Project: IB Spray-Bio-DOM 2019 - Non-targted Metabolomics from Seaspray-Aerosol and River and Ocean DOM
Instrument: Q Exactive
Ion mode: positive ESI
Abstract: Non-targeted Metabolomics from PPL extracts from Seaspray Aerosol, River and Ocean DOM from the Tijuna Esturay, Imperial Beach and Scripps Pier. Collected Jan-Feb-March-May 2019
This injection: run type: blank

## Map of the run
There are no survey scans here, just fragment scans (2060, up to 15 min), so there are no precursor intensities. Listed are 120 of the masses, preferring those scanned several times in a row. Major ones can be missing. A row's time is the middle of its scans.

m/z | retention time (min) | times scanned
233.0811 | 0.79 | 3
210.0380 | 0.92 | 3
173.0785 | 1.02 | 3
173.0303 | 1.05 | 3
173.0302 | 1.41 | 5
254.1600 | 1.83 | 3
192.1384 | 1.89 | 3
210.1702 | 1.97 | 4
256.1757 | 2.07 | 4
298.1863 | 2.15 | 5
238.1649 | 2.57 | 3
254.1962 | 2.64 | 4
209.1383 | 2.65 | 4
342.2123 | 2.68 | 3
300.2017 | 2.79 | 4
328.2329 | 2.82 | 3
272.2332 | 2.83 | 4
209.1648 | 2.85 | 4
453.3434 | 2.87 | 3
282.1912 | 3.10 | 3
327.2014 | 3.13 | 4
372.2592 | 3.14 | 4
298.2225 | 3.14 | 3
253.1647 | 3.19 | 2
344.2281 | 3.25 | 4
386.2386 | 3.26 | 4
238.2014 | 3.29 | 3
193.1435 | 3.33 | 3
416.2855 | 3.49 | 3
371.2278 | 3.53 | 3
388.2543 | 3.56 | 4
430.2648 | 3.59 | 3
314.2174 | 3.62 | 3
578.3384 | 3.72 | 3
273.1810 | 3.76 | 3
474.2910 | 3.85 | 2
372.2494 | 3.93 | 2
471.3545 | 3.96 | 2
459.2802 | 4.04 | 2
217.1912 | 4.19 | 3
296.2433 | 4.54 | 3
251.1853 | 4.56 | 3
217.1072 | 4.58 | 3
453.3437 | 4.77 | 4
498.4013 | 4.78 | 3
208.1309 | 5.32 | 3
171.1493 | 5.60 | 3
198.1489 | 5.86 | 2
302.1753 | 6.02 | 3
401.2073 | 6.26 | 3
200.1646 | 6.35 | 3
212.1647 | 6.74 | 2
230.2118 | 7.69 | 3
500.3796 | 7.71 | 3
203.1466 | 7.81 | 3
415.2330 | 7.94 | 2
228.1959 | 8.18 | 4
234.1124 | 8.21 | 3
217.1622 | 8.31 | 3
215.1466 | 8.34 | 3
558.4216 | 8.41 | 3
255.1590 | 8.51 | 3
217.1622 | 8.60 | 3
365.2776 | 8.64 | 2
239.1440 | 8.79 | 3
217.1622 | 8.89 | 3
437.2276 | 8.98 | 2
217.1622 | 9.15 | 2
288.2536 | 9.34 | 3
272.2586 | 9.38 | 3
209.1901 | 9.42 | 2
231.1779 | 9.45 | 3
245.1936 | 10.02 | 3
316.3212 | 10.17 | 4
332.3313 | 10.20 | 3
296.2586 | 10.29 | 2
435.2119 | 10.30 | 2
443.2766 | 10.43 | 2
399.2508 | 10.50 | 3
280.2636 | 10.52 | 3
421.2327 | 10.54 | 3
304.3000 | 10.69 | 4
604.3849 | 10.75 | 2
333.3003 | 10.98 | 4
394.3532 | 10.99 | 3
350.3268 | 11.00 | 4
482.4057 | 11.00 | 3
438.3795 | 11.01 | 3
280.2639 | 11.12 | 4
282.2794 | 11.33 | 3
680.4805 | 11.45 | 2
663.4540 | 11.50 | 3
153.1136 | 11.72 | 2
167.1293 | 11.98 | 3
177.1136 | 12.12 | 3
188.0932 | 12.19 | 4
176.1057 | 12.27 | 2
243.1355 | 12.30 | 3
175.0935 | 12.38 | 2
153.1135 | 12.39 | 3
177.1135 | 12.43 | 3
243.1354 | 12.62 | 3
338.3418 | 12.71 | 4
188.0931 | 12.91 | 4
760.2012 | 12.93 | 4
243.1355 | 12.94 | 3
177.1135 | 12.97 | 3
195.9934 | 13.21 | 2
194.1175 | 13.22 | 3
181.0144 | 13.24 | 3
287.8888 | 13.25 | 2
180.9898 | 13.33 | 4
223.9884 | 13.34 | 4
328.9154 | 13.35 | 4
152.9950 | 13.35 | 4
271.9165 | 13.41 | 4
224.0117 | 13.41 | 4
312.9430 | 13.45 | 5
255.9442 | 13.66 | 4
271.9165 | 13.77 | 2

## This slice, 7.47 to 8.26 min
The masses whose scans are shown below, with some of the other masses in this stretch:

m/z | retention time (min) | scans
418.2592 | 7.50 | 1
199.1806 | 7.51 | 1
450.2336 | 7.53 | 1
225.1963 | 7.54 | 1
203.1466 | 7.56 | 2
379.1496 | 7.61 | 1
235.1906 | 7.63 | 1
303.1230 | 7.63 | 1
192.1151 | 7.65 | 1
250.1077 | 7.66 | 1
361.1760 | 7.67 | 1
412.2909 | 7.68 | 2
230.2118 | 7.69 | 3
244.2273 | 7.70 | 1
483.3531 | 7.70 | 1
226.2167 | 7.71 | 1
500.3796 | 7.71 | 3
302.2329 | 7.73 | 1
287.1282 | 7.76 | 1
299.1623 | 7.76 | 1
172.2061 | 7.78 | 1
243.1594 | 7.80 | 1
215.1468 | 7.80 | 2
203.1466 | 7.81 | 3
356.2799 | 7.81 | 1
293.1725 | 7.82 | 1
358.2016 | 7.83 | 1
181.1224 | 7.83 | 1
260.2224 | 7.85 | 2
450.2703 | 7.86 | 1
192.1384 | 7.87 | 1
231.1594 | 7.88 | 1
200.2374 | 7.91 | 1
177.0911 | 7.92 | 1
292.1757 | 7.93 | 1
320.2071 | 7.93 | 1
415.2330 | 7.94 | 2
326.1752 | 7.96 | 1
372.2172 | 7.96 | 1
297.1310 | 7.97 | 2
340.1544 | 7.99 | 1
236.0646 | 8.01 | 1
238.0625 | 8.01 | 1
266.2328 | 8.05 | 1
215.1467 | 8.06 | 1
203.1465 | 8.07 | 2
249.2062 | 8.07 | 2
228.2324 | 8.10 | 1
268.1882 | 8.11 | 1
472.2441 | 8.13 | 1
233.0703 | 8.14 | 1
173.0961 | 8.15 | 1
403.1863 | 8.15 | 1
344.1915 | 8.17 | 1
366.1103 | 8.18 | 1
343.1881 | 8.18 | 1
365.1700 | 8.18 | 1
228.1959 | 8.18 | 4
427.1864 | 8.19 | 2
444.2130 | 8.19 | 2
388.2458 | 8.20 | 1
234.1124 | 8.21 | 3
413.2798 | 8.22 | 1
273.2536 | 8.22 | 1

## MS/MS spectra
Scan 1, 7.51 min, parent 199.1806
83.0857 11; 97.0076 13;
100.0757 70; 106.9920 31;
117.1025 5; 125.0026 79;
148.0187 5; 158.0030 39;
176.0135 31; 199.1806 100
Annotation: C11H23N2O+; most likely C11H22N2O as [M+H]+. No structure assigned. Much of the strong signal is not assigned to this ion.

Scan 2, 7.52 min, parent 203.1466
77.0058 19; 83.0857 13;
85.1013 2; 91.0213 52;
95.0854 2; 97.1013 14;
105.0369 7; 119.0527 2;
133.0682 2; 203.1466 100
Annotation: The ion is C11H23OS+. (p = 0.99).
Peak assignments: 203.1466 C11H23OS+ (precursor); 105.0369 C4H9OS+ (C7H14 lost); 97.1013 C7H13+; 95.0854 C7H11+; 91.0213 C3H7OS+; 85.1013 C6H13+; 83.0857 C6H11+; 77.0058 C2H5OS+

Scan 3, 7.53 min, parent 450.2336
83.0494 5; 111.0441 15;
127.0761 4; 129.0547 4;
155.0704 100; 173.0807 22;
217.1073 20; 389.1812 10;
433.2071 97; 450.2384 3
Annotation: Likely 1,4,7,14,17,20-hexaoxacyclohexacosane-8,13,21,26-tetrone, O=C1CCCCC(=O)OCCOCCOC(=O)CCCCC(=O)OCCOCCO1 (C20H32O10, [M+NH4]+). (p = 0.73).
Peak assignments: 450.2384 C20H36NO10+ (precursor); 433.2071 C20H33O10+ (NH3 lost); 389.1812 C18H29O9+ (C2H7NO lost); 217.1073 C10H17O5+; 173.0807 C8H13O4+; 155.0704 C8H11O3+; 129.0547 C6H9O3+; 111.0441 C6H7O2+; 83.0494 C5H7O+
Candidates for C20H32O10 [M+NH4]+, with the chance of each: 1,4,7,14,17,20-hexaoxacyclohexacosane-8,13,21,26-tetrone, O=C1CCCCC(=O)OCCOCCOC(=O)CCCCC(=O)OCCOCCO1, p=0.73; something else, p=0.27

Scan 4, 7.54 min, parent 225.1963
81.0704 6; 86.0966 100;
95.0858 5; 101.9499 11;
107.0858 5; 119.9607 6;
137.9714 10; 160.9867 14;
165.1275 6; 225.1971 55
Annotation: Best ion formula, uncertain: C13H25N2O+. (p = 0.63).
Peak assignments: 225.1971 C13H25N2O+ (precursor); 165.1275 C11H17O+ (C2H8N2 lost); 107.0858 C8H11+; 95.0858 C7H11+; 86.0966 C5H12N+; 81.0704 C6H9+

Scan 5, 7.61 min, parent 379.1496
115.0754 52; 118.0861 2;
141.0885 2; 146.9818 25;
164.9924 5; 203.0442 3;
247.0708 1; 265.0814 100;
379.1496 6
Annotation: C14H29NaO8P+; most likely C14H29O8P as [M+Na]+. No structure assigned. (p = 0.77).
Peak assignments: 379.1496 C14H29NaO8P+ (precursor); 265.0814 C8H19NaO6P+; 164.9924 C2H7NaO5P+; 146.9818 C2H5NaO4P+; 115.0754 C6H11O2+

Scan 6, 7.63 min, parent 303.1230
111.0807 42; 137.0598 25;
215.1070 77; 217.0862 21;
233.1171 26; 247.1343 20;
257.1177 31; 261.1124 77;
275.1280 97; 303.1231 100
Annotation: The ion is C17H19O5+. (p = 1.00).
Peak assignments: 303.1231 C17H19O5+ (precursor); 275.1280 C16H19O4+ (CO lost); 261.1124 C15H17O4+ (C2H2O lost); 257.1177 C16H17O3+ (CH2O2 lost); 233.1171 C14H17O3+ (C3H2O2 lost); 217.0862 C13H13O3+ (C4H6O2 lost); 215.1070 C14H15O2+ (C3H4O3 lost); 137.0598 C8H9O2+; 111.0807 C7H11O+

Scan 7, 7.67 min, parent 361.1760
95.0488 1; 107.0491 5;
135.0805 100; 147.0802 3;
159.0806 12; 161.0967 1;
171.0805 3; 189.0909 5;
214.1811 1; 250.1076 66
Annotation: The ion is C19H25N2O5+. (p = 0.90).
Peak assignments: 250.1076 C13H16NO4+; 189.0909 C12H13O2+; 159.0806 C11H11O+; 135.0805 C9H11O+; 107.0491 C7H7O+

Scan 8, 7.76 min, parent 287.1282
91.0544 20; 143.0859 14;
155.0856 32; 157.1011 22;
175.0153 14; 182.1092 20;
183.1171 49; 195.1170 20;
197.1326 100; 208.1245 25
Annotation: The ion is C17H19O4+. (p = 0.97).
Peak assignments: 208.1245 C16H16+•; 197.1326 C15H17+ (C2H2O4 lost); 195.1170 C15H15+ (C2H4O4 lost); 183.1171 C14H15+; 182.1092 C14H14+•; 157.1011 C12H13+; 155.0856 C12H11+; 143.0859 C11H11+; 91.0544 C7H7+

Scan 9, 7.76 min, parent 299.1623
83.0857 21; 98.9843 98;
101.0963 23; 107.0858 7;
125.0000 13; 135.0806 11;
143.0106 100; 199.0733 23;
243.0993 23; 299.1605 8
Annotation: [M+H]+ of C12H27O6P; a weak lead is Bis(2-butoxyethyl) hydrogen phosphate, CCCCOCCOP(=O)(O)OCCOCCCC or something close to it. (p = 0.55). Class: Organic phosphoric acids and derivatives.
Peak assignments: 299.1605 C12H28O6P+ (precursor); 243.0993 C8H20O6P+ (C4H8 lost); 199.0733 C6H16O5P+; 143.0106 C2H8O5P+; 135.0806 C9H11O+; 125.0000 C2H6O4P+; 107.0858 C8H11+; 101.0963 C6H13O+; 98.9843 H4O4P+; 83.0857 C6H11+
Candidates for C12H27O6P [M+H]+, with the chance of each: Bis(2-butoxyethyl) hydrogen phosphate, CCCCOCCOP(=O)(O)OCCOCCCC, p=0.14; something else, p=0.86

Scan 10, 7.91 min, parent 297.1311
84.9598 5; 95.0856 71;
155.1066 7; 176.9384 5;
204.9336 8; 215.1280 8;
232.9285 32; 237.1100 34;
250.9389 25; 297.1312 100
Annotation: C13H22NaO6+; most likely C13H22O6 as [M+Na]+. No structure assigned. (p = 0.99). Class: Carboxylic acids and derivatives.
Peak assignments: 297.1312 C13H22NaO6+ (precursor); 237.1100 C11H18NaO4+ (C2H4O2 lost); 215.1280 C11H19O4+ (C2H3NaO2 lost); 155.1066 C9H15O2+; 95.0856 C7H11+
Candidates for C13H22O6 [M+Na]+, with the chance of each: 2,2-bis(acetyloxymethyl)pentyl acetate, CCCC(COC(C)=O)(COC(C)=O)COC(C)=O, p=0.14; 4,7-diacetyloxyheptyl acetate, CC(=O)OCCCC(CCCOC(C)=O)OC(C)=O, p=0.06; (3,5-diacetyloxy-2,4-dimethylpentyl) acetate, CC(=O)OCC(C)C(OC(C)=O)C(C)COC(C)=O, p=0.06; CCCCC(OC(C)=O)C(COC(C)=O)OC(C)=O (in silico), p=0.06; something else, p=0.68

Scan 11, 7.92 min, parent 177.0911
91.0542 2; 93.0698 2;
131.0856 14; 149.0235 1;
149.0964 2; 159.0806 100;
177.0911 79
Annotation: C11H13O2+; most likely C11H12O2 as [M+H]+. No structure assigned. (p = 0.77).
Peak assignments: 177.0911 C11H13O2+ (precursor); 159.0806 C11H11O+ (H2O lost); 131.0856 C10H11+ (CH2O2 lost)

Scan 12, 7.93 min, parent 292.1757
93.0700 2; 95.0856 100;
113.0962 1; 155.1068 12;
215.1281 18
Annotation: Appears at about the same time as scan 10, and the two masses fit one molecule, C13H22O6, as [M+Na]+ there and [M+NH4]+ here. That would make the ion C13H26NO6+.
Peak assignments: 215.1281 C11H19O4+ (C2H7NO2 lost); 155.1068 C9H15O2+; 95.0856 C7H11+

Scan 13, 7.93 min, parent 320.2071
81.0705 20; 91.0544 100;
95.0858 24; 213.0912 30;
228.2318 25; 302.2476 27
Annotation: Best ion formula, uncertain: C15H30NO6+. The call may need more than this one scan. (p = 0.62).
Peak assignments: 95.0858 C7H11+; 91.0544 C7H7+; 81.0705 C6H9+

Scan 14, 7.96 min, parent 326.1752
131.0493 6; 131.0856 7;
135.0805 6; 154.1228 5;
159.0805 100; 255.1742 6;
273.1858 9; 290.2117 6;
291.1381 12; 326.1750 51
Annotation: Best ion formula, uncertain: C20H24NO3+. (p = 0.85).
Peak assignments: 326.1750 C20H24NO3+ (precursor); 291.1381 C20H19O2+ (H2O + NH3 lost); 255.1742 C18H23O+ (C2HNO2 lost); 159.0805 C11H11O+; 154.1228 C9H16NO+; 135.0805 C9H11O+; 131.0856 C10H11+; 131.0493 C9H7O+

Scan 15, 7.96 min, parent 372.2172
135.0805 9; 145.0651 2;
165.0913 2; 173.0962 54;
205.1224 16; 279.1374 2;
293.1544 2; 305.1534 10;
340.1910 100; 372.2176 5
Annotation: The ion is C22H30NO4+. (p = 0.99).
Peak assignments: 372.2176 C22H30NO4+ (precursor); 340.1910 C21H26NO3+ (CH4O lost); 305.1534 C21H21O2+; 205.1224 C13H17O2+; 173.0962 C12H13O+; 135.0805 C9H11O+

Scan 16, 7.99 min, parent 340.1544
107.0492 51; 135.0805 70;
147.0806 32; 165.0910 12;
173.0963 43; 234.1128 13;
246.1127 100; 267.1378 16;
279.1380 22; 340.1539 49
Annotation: The ion is C20H22NO4+. (p = 0.99).
Peak assignments: 340.1539 C20H22NO4+ (precursor); 279.1380 C19H19O2+ (CH3NO2 lost); 267.1378 C18H19O2+ (C2H3NO2 lost); 246.1127 C14H16NO3+ (C6H6O lost); 234.1128 C13H16NO3+; 173.0963 C12H13O+; 165.0910 C10H13O2+; 147.0806 C10H11O+; 135.0805 C9H11O+; 107.0492 C7H7O+

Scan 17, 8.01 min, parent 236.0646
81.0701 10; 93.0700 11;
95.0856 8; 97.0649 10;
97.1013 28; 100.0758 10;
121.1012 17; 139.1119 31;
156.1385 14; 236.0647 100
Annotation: By mass alone: 100.0758 C5H10NO+. No confident formula. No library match.

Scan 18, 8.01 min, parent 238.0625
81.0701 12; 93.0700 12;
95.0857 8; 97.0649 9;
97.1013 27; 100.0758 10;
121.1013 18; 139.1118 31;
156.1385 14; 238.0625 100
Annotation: By mass alone: 121.1013 C9H13+, 100.0758 C5H10NO+, 97.0649 C6H9O+, 95.0857 C7H11+, 93.0700 C7H9+, 81.0701 C6H9+. No confident formula. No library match.

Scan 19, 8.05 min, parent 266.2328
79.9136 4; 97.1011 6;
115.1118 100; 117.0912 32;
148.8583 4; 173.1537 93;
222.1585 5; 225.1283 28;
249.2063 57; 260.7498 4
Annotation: Tentatively Tri(propylene glycol) butyl ether, CCCCOCC(C)OCC(C)OCC(C)O (C13H28O4, [M+NH4]+). (p = 0.70).
Peak assignments: 249.2063 C13H29O4+ (NH3 lost); 173.1537 C10H21O2+; 117.0912 C6H13O2+; 115.1118 C7H15O+; 97.1011 C7H13+
Candidates for C13H28O4 [M+NH4]+, with the chance of each: Tri(propylene glycol) butyl ether, CCCCOCC(C)OCC(C)OCC(C)O, p=0.70; 3-[3-(3-butoxypropoxy)propoxy]propan-1-ol, CCCCOCCCOCCCOCCCO, p=0.08; something else, p=0.22

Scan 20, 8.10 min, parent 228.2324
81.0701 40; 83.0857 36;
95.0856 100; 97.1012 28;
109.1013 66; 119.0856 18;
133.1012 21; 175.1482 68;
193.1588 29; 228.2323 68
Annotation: The ion is C14H30NO+. (p = 0.97).
Peak assignments: 228.2323 C14H30NO+ (precursor); 109.1013 C8H13+; 97.1012 C7H13+; 95.0856 C7H11+; 83.0857 C6H11+; 81.0701 C6H9+

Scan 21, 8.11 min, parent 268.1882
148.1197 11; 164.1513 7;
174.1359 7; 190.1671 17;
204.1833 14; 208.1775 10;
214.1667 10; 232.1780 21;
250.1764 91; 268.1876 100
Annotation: No confident formula. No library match.

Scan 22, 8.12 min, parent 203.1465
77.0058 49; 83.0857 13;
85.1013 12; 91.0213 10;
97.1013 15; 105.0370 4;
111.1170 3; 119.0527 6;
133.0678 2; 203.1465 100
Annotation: C11H23OS+; most likely C11H22OS as [M+H]+. No structure assigned. (p = 0.72).
Peak assignments: 203.1465 C11H23OS+ (precursor); 133.0678 C6H13OS+ (C5H10 lost); 119.0527 C5H11OS+ (C6H12 lost); 111.1170 C8H15+ (C3H8OS lost); 105.0370 C4H9OS+ (C7H14 lost); 97.1013 C7H13+; 91.0213 C3H7OS+; 85.1013 C6H13+; 83.0857 C6H11+; 77.0058 C2H5OS+

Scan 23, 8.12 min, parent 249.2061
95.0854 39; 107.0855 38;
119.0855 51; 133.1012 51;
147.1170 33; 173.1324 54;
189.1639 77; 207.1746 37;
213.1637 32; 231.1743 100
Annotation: Elutes with scan 19, and together they fit one molecule, C13H28O4, as [M+NH4]+ there and [M+H]+ here. The ion is then C13H29O4+.

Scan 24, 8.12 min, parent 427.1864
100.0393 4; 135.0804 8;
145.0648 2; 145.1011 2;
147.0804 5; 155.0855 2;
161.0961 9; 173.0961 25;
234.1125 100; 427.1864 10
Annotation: Tentatively CC(C)(c1ccc(OCC2CNC(=O)O2)cc1)c1ccc(OCC2CNC(=O)O2)cc1 (C23H26N2O6, [M+H]+). (p = 0.56).
Peak assignments: 427.1864 C23H27N2O6+ (precursor); 234.1125 C13H16NO3+; 173.0961 C12H13O+; 161.0961 C11H13O+; 147.0804 C10H11O+; 135.0804 C9H11O+; 100.0393 C4H6NO2+
Candidates for C23H26N2O6 [M+H]+, with the chance of each: CC(C)(c1ccc(OCC2CNC(=O)O2)cc1)c1ccc(OCC2CNC(=O)O2)cc1, p=0.56; something else, p=0.44

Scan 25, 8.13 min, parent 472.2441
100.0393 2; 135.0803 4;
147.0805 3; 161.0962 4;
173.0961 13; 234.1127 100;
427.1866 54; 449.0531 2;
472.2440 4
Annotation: C25H34N3O6+; most likely C25H33N3O6 as [M+H]+. No structure assigned. (p = 0.82).
Peak assignments: 472.2440 C25H34N3O6+ (precursor); 427.1866 C23H27N2O6+ (C2H7N lost); 234.1127 C13H16NO3+; 173.0961 C12H13O+

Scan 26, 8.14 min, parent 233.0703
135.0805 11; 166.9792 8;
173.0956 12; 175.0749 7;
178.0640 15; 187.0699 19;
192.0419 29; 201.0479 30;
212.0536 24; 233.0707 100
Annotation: No confident formula. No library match.

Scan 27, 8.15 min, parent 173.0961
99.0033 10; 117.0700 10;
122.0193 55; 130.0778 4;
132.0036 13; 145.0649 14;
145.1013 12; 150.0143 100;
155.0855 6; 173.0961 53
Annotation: The ion is C12H13O+. Much of the strong signal is not assigned to this ion.

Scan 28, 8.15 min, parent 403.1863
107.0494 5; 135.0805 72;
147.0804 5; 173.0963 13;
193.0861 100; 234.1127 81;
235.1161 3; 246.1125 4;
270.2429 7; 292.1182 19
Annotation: C21H27N2O6+; most likely C21H23NO6 as [M+NH4]+. No structure assigned. (p = 0.95).
Peak assignments: 292.1182 C15H18NO5+; 234.1127 C13H16NO3+; 193.0861 C11H13O3+; 173.0963 C12H13O+; 147.0804 C10H11O+; 135.0805 C9H11O+; 107.0494 C7H7O+

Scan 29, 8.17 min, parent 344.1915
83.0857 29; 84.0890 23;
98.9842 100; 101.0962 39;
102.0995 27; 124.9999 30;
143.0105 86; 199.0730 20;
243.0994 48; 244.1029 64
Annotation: Tentatively bis(2-butoxyethyl) 2-hydroxyethyl phosphate, CCCCOCCOP(=O)(OCCO)OCCOCCCC (C14H31O7P, [M+H]+). What was isolated is the M+1 isotope of that ion. (p = 0.56)

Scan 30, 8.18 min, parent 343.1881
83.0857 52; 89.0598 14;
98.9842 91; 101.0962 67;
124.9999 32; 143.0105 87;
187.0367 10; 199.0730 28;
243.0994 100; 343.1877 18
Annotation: Tentatively bis(2-butoxyethyl) 2-hydroxyethyl phosphate, CCCCOCCOP(=O)(OCCO)OCCOCCCC (C14H31O7P, [M+H]+). (p = 0.63). Class: Organic phosphoric acids and derivatives.
Peak assignments: 343.1877 C14H32O7P+ (precursor); 243.0994 C8H20O6P+; 199.0730 C6H16O5P+; 187.0367 C4H12O6P+; 143.0105 C2H8O5P+; 124.9999 C2H6O4P+; 101.0962 C6H13O+; 98.9842 H4O4P+; 89.0598 C4H9O2+; 83.0857 C6H11+
Candidates for C14H31O7P [M+H]+, with the chance of each: bis(2-butoxyethyl) 2-hydroxyethyl phosphate, CCCCOCCOP(=O)(OCCO)OCCOCCCC, p=0.63; CCCCOCCOCCOP(=O)(O)OCCOCCCC (in silico), p=0.05; something else, p=0.32

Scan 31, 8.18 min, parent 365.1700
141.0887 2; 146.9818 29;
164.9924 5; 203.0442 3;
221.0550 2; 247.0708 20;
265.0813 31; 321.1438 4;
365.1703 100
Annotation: Appears at about the same time as scan 30, and the two masses fit one molecule, C14H31O7P, as [M+H]+ there and [M+Na]+ here. Likely bis(2-butoxyethyl) 2-hydroxyethyl phosphate, CCCCOCCOP(=O)(OCCO)OCCOCCCC (C14H31O7P, [M+Na]+). (p = 0.74). Class: Organic phosphoric acids and derivatives.
Peak assignments: 365.1703 C14H31NaO7P+ (precursor); 321.1438 C12H27NaO6P+ (C2H4O lost); 265.0813 C8H19NaO6P+; 247.0708 C8H17NaO5P+; 221.0550 C6H15NaO5P+; 203.0442 C6H13NaO4P+; 164.9924 C2H7NaO5P+; 146.9818 C2H5NaO4P+; 141.0887 C6H14NaO2+
Candidates for C14H31O7P [M+Na]+, with the chance of each: bis(2-butoxyethyl) 2-hydroxyethyl phosphate, CCCCOCCOP(=O)(OCCO)OCCOCCCC, p=0.74; something else, p=0.26

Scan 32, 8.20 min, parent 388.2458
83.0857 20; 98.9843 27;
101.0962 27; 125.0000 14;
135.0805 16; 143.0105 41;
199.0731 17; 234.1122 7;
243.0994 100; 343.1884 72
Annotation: C16H39NO7P+; most likely C16H35O7P as [M+NH4]+. No structure assigned. (p = 0.84).
Peak assignments: 343.1884 C14H32O7P+ (C2H7N lost); 243.0994 C8H20O6P+; 199.0731 C6H16O5P+; 143.0105 C2H8O5P+; 135.0805 C9H11O+; 125.0000 C2H6O4P+; 101.0962 C6H13O+; 98.9843 H4O4P+; 83.0857 C6H11+
Candidates for C16H35O7P [M+NH4]+, with the chance of each: CCCCOCCOP(=O)(OCCOCC)OCCOCCCC (in silico), p=0.10; something else, p=0.90

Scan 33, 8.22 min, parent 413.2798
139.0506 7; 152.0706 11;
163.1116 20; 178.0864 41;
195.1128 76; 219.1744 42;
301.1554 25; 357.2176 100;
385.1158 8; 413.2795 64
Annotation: C25H37N2O3+; most likely C25H36N2O3 as [M+H]+. No structure assigned. (p = 0.96).
Peak assignments: 413.2795 C25H37N2O3+ (precursor); 357.2176 C21H29N2O3+ (C4H8 lost); 301.1554 C17H21N2O3+; 219.1744 C15H23O+; 195.1128 C10H15N2O2+; 178.0864 C10H12NO2+; 163.1116 C11H15O+; 152.0706 C8H10NO2+; 139.0506 C6H7N2O2+

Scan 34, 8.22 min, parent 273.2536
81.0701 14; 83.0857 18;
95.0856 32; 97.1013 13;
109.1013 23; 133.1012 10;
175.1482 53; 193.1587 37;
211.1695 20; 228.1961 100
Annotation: Best ion formula, uncertain: C15H33N2O2+. Another ion of the same compound would help confirm this. (p = 0.61).
Peak assignments: 228.1961 C13H26NO2+ (C2H7N lost); 133.1012 C10H13+; 109.1013 C8H13+; 97.1013 C7H13+; 95.0856 C7H11+; 83.0857 C6H11+; 81.0701 C6H9+

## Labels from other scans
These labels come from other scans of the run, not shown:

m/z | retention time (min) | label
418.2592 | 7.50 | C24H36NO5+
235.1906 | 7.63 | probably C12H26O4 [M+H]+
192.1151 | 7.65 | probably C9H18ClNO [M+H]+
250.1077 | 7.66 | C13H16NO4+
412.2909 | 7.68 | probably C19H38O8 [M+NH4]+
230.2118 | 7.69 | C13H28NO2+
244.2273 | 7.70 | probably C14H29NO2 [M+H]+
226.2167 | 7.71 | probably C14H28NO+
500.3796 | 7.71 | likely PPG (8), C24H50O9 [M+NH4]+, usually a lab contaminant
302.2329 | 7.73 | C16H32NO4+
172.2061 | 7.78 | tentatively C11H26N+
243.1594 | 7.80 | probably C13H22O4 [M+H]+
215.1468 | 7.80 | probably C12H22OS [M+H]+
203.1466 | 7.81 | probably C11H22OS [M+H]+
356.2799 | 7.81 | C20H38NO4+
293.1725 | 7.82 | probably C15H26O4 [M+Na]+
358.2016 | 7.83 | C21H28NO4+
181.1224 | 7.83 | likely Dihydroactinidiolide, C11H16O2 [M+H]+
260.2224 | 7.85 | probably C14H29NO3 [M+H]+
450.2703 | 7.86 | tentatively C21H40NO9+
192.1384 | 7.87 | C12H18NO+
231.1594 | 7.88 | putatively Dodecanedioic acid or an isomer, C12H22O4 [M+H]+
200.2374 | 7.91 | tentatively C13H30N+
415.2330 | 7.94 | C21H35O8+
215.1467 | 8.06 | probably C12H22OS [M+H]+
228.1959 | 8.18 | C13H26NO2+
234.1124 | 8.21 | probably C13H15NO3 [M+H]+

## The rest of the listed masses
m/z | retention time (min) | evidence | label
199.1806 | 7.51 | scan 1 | probably C11H22N2O [M+H]+ (the spectrum may be mixed)
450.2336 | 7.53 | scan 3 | likely 1,4,7,14,17,20-hexaoxacyclohexacosane-8,13,21,26-tetrone, C20H32O10 [M+NH4]+, usually a lab contaminant
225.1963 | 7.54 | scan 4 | tentatively C13H25N2O+
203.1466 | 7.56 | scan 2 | C11H23OS+
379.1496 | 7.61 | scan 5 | probably C14H29O8P [M+Na]+
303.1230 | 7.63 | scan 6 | C17H19O5+
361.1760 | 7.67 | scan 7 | C19H25N2O5+
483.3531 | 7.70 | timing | probably [M+H]+ of the molecule that gives 500.3796 (likely PPG (8)), usually a lab contaminant
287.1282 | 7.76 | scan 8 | C17H19O4+
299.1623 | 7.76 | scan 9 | tentatively Bis(2-butoxyethyl) hydrogen phosphate or an isomer, C12H27O6P [M+H]+, usually a lab contaminant
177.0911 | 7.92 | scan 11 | probably C11H12O2 [M+H]+
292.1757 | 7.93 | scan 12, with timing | probably [M+NH4]+ of the molecule that gives 297.1310 (C13H22O6)
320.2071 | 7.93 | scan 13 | tentatively C15H30NO6+
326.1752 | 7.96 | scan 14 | tentatively C20H24NO3+
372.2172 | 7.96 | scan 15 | C22H30NO4+
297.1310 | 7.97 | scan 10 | probably C13H22O6 [M+Na]+
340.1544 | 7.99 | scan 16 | C20H22NO4+
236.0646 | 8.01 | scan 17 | unlabelled
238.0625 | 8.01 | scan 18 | unlabelled
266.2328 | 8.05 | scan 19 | tentatively Tri(propylene glycol) butyl ether, C13H28O4 [M+NH4]+, usually a lab contaminant
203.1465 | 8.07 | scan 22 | probably C11H22OS [M+H]+
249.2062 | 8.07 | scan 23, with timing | probably [M+H]+ of the molecule that gives 266.2328 (tentatively Tri(propylene glycol) butyl ether), usually a lab contaminant
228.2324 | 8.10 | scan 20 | C14H30NO+
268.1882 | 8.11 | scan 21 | unlabelled
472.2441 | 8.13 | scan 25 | probably C25H33N3O6 [M+H]+
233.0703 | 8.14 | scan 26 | unlabelled
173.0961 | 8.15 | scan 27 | probably C12H13O+ (the spectrum may be mixed)
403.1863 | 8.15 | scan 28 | probably C21H23NO6 [M+NH4]+
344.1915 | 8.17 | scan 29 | perhaps an isotope peak of C14H32O7P+
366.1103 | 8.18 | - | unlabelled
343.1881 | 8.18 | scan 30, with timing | probably [M+H]+ of the molecule that gives 365.1700 (likely bis(2-butoxyethyl) 2-hydroxyethyl phosphate), usually a lab contaminant
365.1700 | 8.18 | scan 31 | likely bis(2-butoxyethyl) 2-hydroxyethyl phosphate, C14H31O7P [M+Na]+, usually a lab contaminant
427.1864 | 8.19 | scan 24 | tentatively CC(C)(c1ccc(OCC2CNC(=O)O2)cc1)c1ccc(OCC2CNC(=O)O2)cc1, C23H26N2O6 [M+H]+, usually a lab contaminant
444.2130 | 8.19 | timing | probably [M+NH4]+ of the molecule that gives 427.1864 (C23H26N2O6), usually a lab contaminant
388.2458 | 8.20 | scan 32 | probably C16H35O7P [M+NH4]+
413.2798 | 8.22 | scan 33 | probably C25H36N2O3 [M+H]+
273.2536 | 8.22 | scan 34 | tentatively C15H33N2O2+

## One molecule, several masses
- At 7.71 min, 2 masses probably come from one molecule, likely PPG (8) (C24H50O9), usually a lab contaminant: 500.3796 [M+NH4]+ and 483.3531 [M+H]+.
- At 7.97 min, 2 masses probably come from one molecule, C13H22O6: 297.1310 [M+Na]+ and 292.1757 [M+NH4]+.
- At 8.05 min, 2 masses probably come from one molecule, tentatively Tri(propylene glycol) butyl ether (C13H28O4), usually a lab contaminant: 266.2328 [M+NH4]+ and 249.2062 [M+H]+.
- At 8.18 min, 2 masses probably come from one molecule, likely bis(2-butoxyethyl) 2-hydroxyethyl phosphate (C14H31O7P), usually a lab contaminant: 365.1700 [M+Na]+ and 343.1881 [M+H]+.
- At 8.19 min, 2 masses probably come from one molecule, tentatively CC(C)(c1ccc(OCC2CNC(=O)O2)cc1)c1ccc(OCC2CNC(=O)O2)cc1 (C23H26N2O6), usually a lab contaminant: 427.1864 [M+H]+ and 444.2130 [M+NH4]+.